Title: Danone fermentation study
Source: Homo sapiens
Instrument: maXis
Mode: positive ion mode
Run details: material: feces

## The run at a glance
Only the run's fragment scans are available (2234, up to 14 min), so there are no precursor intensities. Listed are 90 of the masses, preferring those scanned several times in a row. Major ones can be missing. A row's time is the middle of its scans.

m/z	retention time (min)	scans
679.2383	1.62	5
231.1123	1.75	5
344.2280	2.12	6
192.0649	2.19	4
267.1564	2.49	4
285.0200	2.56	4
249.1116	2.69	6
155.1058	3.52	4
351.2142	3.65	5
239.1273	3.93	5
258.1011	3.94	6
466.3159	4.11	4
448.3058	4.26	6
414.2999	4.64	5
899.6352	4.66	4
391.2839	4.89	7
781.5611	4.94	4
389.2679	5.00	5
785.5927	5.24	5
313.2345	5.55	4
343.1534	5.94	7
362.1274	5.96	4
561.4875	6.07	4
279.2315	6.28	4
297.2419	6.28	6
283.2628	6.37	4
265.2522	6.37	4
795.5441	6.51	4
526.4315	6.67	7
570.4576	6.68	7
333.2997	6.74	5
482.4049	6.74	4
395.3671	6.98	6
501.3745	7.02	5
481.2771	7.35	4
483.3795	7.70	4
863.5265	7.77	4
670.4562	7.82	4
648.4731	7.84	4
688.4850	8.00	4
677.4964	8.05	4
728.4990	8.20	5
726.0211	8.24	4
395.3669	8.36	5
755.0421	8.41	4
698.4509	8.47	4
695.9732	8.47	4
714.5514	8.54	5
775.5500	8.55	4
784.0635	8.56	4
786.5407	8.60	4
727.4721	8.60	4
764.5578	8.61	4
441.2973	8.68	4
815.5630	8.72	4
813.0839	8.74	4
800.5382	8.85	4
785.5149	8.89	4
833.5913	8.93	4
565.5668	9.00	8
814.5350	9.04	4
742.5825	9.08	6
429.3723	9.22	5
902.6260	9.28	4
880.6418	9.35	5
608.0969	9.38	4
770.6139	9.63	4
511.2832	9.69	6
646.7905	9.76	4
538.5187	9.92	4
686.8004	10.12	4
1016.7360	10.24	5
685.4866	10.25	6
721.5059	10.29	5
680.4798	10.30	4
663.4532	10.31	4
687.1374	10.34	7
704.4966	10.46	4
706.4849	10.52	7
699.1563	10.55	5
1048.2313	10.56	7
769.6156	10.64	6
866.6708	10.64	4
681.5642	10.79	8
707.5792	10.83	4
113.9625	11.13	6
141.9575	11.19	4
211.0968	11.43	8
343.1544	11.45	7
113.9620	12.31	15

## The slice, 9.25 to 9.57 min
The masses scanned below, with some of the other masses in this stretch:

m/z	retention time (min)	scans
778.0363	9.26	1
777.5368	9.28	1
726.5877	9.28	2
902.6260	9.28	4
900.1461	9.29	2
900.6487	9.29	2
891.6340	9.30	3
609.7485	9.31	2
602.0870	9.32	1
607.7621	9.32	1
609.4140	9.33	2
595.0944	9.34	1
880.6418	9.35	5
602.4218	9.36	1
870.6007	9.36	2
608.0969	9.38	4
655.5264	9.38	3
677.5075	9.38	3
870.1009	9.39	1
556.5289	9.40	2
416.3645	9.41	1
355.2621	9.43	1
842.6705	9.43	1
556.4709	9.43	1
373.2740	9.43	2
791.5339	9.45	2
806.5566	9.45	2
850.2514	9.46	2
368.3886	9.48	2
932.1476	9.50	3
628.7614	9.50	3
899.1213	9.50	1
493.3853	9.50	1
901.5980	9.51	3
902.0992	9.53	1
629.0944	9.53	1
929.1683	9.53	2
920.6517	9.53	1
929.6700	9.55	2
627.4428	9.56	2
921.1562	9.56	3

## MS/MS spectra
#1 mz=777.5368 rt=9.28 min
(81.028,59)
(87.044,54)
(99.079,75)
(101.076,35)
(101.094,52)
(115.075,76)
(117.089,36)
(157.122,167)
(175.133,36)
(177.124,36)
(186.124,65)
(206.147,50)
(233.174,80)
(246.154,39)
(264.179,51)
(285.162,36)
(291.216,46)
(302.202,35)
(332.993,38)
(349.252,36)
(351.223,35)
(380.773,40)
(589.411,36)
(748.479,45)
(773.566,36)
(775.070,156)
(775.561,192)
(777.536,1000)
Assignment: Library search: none. Formula: undetermined. Fragments with one fitting formula: 157.122 C9H17O2+, 115.075 C6H11O2+, 87.044 C4H7O2+.

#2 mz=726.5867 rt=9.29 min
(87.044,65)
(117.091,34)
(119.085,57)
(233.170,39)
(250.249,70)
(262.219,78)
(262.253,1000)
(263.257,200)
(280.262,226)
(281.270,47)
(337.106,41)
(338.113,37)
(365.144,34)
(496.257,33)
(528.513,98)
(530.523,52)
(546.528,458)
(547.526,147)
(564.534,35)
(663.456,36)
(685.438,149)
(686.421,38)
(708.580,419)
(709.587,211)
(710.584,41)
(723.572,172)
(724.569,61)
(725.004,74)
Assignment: Composition C42H80NO8+; not identified further. This scan alone may not settle the call.

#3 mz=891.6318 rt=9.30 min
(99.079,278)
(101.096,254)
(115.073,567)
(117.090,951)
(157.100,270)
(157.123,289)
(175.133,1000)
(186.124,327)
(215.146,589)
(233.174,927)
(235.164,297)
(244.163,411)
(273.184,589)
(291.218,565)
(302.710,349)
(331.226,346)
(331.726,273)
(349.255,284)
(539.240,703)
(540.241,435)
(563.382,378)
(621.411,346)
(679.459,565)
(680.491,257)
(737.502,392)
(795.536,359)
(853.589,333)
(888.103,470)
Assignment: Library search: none. Formula: undetermined. Fragments with one fitting formula: 157.100 C12H13+, 117.090 C6H13O2+, 101.096 C6H13O+.

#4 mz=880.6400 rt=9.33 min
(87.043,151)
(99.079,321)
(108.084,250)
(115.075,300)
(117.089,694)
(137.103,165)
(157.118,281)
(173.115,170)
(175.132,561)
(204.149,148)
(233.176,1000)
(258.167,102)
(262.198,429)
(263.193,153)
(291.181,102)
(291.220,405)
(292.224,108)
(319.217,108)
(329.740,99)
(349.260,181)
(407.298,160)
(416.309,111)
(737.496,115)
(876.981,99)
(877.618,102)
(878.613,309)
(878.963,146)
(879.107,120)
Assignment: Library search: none. Formula: undetermined. Fragments with one fitting formula: 115.075 C6H11O2+, 87.043 C4H7O2+.

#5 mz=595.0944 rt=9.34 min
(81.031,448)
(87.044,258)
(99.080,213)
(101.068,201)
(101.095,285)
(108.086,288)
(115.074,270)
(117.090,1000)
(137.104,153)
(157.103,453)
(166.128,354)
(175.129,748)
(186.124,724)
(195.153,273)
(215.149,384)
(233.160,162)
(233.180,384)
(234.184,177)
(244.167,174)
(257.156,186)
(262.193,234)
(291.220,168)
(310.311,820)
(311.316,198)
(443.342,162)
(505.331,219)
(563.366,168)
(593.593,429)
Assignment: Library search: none. Formula: undetermined. Fragments with one fitting formula: 99.080 C6H11O+, 87.044 C4H7O2+.

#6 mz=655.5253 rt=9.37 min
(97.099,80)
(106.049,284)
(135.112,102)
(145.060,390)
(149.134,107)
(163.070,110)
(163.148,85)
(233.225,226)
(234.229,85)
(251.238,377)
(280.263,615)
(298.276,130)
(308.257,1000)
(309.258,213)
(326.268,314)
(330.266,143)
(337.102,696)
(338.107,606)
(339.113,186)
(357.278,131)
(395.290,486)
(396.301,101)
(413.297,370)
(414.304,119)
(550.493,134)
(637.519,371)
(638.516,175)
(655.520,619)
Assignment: Ion C37H71N2O7+, likely [M+H]+ of C37H70N2O7; structure open.

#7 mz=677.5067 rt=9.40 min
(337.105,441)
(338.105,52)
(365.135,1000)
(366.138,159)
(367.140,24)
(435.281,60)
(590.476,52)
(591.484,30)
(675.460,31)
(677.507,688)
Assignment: Comes out with scan 6, and the two masses fit one molecule, C37H70N2O7, as [M+H]+ there and [M+Na]+ here. The ion is then C37H70N2NaO7+.

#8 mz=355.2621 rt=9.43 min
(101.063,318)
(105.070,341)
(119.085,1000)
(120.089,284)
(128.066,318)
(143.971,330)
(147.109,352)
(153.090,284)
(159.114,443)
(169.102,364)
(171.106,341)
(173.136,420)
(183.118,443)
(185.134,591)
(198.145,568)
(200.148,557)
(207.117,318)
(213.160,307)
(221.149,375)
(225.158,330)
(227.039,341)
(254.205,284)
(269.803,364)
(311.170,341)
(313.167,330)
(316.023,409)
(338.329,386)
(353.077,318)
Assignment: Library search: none. Formula: undetermined. Fragments with one fitting formula: 119.085 C9H11+.

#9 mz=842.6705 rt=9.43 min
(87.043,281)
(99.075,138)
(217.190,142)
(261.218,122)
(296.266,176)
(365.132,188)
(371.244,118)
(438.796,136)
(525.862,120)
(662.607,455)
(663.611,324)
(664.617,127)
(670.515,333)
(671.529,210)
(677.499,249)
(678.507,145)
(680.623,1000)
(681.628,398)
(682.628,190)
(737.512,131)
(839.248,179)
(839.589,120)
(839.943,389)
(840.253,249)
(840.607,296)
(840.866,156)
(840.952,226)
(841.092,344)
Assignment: Ion formula probably C48H92NO10+.

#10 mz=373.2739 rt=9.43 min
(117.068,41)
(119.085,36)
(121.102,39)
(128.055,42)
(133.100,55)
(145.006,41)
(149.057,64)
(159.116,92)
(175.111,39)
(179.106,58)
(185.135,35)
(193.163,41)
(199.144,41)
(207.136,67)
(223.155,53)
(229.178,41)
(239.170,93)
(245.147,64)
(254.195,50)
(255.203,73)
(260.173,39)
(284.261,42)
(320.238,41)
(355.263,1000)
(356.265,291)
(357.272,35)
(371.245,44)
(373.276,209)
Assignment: Composition C24H37O3+; not identified further. Possibly formed in the source.

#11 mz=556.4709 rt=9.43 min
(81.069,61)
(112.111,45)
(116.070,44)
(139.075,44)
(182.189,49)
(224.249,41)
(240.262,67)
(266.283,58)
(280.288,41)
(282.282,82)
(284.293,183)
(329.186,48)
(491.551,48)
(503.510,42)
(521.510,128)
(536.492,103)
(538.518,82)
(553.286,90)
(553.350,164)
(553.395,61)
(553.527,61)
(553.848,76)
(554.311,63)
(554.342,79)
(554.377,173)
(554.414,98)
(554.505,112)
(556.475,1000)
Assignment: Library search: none. Formula: undetermined. Fragments with one fitting formula: 116.070 C5H10NO2+, 81.069 C6H9+.

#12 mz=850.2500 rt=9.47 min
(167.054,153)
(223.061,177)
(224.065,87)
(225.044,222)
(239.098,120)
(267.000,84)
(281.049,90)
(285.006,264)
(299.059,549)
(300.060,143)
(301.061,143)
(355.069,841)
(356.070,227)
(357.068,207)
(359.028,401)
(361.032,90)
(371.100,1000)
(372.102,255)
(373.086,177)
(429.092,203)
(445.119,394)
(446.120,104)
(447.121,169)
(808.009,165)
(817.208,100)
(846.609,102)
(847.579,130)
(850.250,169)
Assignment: Reads as siloxane background ion. (p = 0.95)

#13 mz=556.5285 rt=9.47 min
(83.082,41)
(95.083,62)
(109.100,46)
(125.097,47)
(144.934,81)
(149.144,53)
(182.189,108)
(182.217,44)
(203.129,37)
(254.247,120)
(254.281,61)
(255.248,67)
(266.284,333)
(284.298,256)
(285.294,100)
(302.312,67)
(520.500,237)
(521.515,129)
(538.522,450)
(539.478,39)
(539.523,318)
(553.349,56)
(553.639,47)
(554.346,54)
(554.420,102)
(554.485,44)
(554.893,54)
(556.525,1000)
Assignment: Composition C34H70NO4+; not identified further. This scan alone may not settle the call.

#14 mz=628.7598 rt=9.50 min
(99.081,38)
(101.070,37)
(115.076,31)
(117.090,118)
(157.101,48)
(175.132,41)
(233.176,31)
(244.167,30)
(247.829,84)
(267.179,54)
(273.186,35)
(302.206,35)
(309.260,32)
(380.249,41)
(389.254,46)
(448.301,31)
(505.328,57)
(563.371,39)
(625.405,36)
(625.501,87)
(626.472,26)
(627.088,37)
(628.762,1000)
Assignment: Reads as inorganic or metal-containing ion. This scan alone may not settle the call. (p = 0.77)

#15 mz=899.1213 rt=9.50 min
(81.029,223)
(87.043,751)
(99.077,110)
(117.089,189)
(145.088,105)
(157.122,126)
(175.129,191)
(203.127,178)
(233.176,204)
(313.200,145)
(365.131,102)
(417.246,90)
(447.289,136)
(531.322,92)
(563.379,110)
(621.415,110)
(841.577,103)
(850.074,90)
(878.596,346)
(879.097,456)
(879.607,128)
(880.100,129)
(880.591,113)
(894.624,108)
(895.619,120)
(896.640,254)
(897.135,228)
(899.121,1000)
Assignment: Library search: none. Formula: undetermined. Fragments with one fitting formula: 157.122 C9H17O2+, 87.043 C4H7O2+.

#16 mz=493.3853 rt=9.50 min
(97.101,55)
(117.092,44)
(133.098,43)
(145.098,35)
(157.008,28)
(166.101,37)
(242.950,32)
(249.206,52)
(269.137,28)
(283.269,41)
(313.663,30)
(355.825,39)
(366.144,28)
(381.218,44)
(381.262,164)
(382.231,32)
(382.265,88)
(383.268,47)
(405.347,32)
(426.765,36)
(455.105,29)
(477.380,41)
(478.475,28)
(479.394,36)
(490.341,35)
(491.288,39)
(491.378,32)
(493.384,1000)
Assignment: Ion formula probably C28H54NaO5+. This scan alone may not settle the call.

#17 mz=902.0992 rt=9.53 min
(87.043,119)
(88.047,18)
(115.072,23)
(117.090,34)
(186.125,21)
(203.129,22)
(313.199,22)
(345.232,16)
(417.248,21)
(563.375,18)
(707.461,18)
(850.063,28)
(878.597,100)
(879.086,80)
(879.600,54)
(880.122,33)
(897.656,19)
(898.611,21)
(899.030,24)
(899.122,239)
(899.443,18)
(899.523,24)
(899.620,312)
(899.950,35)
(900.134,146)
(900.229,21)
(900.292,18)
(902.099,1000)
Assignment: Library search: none. Formula: undetermined. Fragments with one fitting formula: 117.090 C6H13O2+, 87.043 C4H7O2+.

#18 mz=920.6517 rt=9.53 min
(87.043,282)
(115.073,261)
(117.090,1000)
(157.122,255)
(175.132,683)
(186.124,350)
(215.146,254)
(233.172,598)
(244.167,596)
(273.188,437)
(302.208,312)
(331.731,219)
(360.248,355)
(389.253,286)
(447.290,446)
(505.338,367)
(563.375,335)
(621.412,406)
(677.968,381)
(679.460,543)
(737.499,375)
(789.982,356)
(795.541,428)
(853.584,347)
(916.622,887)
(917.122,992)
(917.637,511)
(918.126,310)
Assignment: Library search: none. Formula: undetermined. Fragments with one fitting formula: 157.122 C9H17O2+, 87.043 C4H7O2+.

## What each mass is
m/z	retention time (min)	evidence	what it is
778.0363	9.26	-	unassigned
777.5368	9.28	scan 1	unassigned
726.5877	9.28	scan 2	probably C42H80NO8+
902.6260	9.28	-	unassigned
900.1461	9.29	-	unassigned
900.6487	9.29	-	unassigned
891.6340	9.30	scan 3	unassigned
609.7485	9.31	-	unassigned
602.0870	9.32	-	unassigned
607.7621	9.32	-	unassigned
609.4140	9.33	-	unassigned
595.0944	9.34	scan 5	unassigned
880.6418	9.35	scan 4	unassigned
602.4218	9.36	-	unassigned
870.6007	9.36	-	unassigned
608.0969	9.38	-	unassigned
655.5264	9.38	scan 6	probably C37H70N2O7 [M+H]+
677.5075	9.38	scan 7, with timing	probably [M+Na]+ of the molecule that gives 655.5264 (C37H70N2O7)
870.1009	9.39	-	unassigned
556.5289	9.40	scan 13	probably C34H70NO4+
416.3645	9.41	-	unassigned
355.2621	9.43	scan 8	unassigned
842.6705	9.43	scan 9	tentatively C48H92NO10+
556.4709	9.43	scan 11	unassigned
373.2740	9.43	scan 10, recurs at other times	probably C24H37O3+ (perhaps background, or a peak's tail)
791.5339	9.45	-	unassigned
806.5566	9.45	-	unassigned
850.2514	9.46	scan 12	probably a siloxane background ion
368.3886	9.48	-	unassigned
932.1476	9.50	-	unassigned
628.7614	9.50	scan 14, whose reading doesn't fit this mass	unassigned
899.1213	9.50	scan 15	unassigned
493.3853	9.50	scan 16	tentatively C28H54NaO5+
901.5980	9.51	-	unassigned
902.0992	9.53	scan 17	unassigned
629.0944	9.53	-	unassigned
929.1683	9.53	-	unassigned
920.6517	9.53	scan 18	unassigned
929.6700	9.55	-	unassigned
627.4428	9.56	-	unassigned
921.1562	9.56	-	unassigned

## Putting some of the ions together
- At 9.38 min, 2 masses probably come from one molecule, C37H70N2O7: 655.5264 [M+H]+ and 677.5075 [M+Na]+.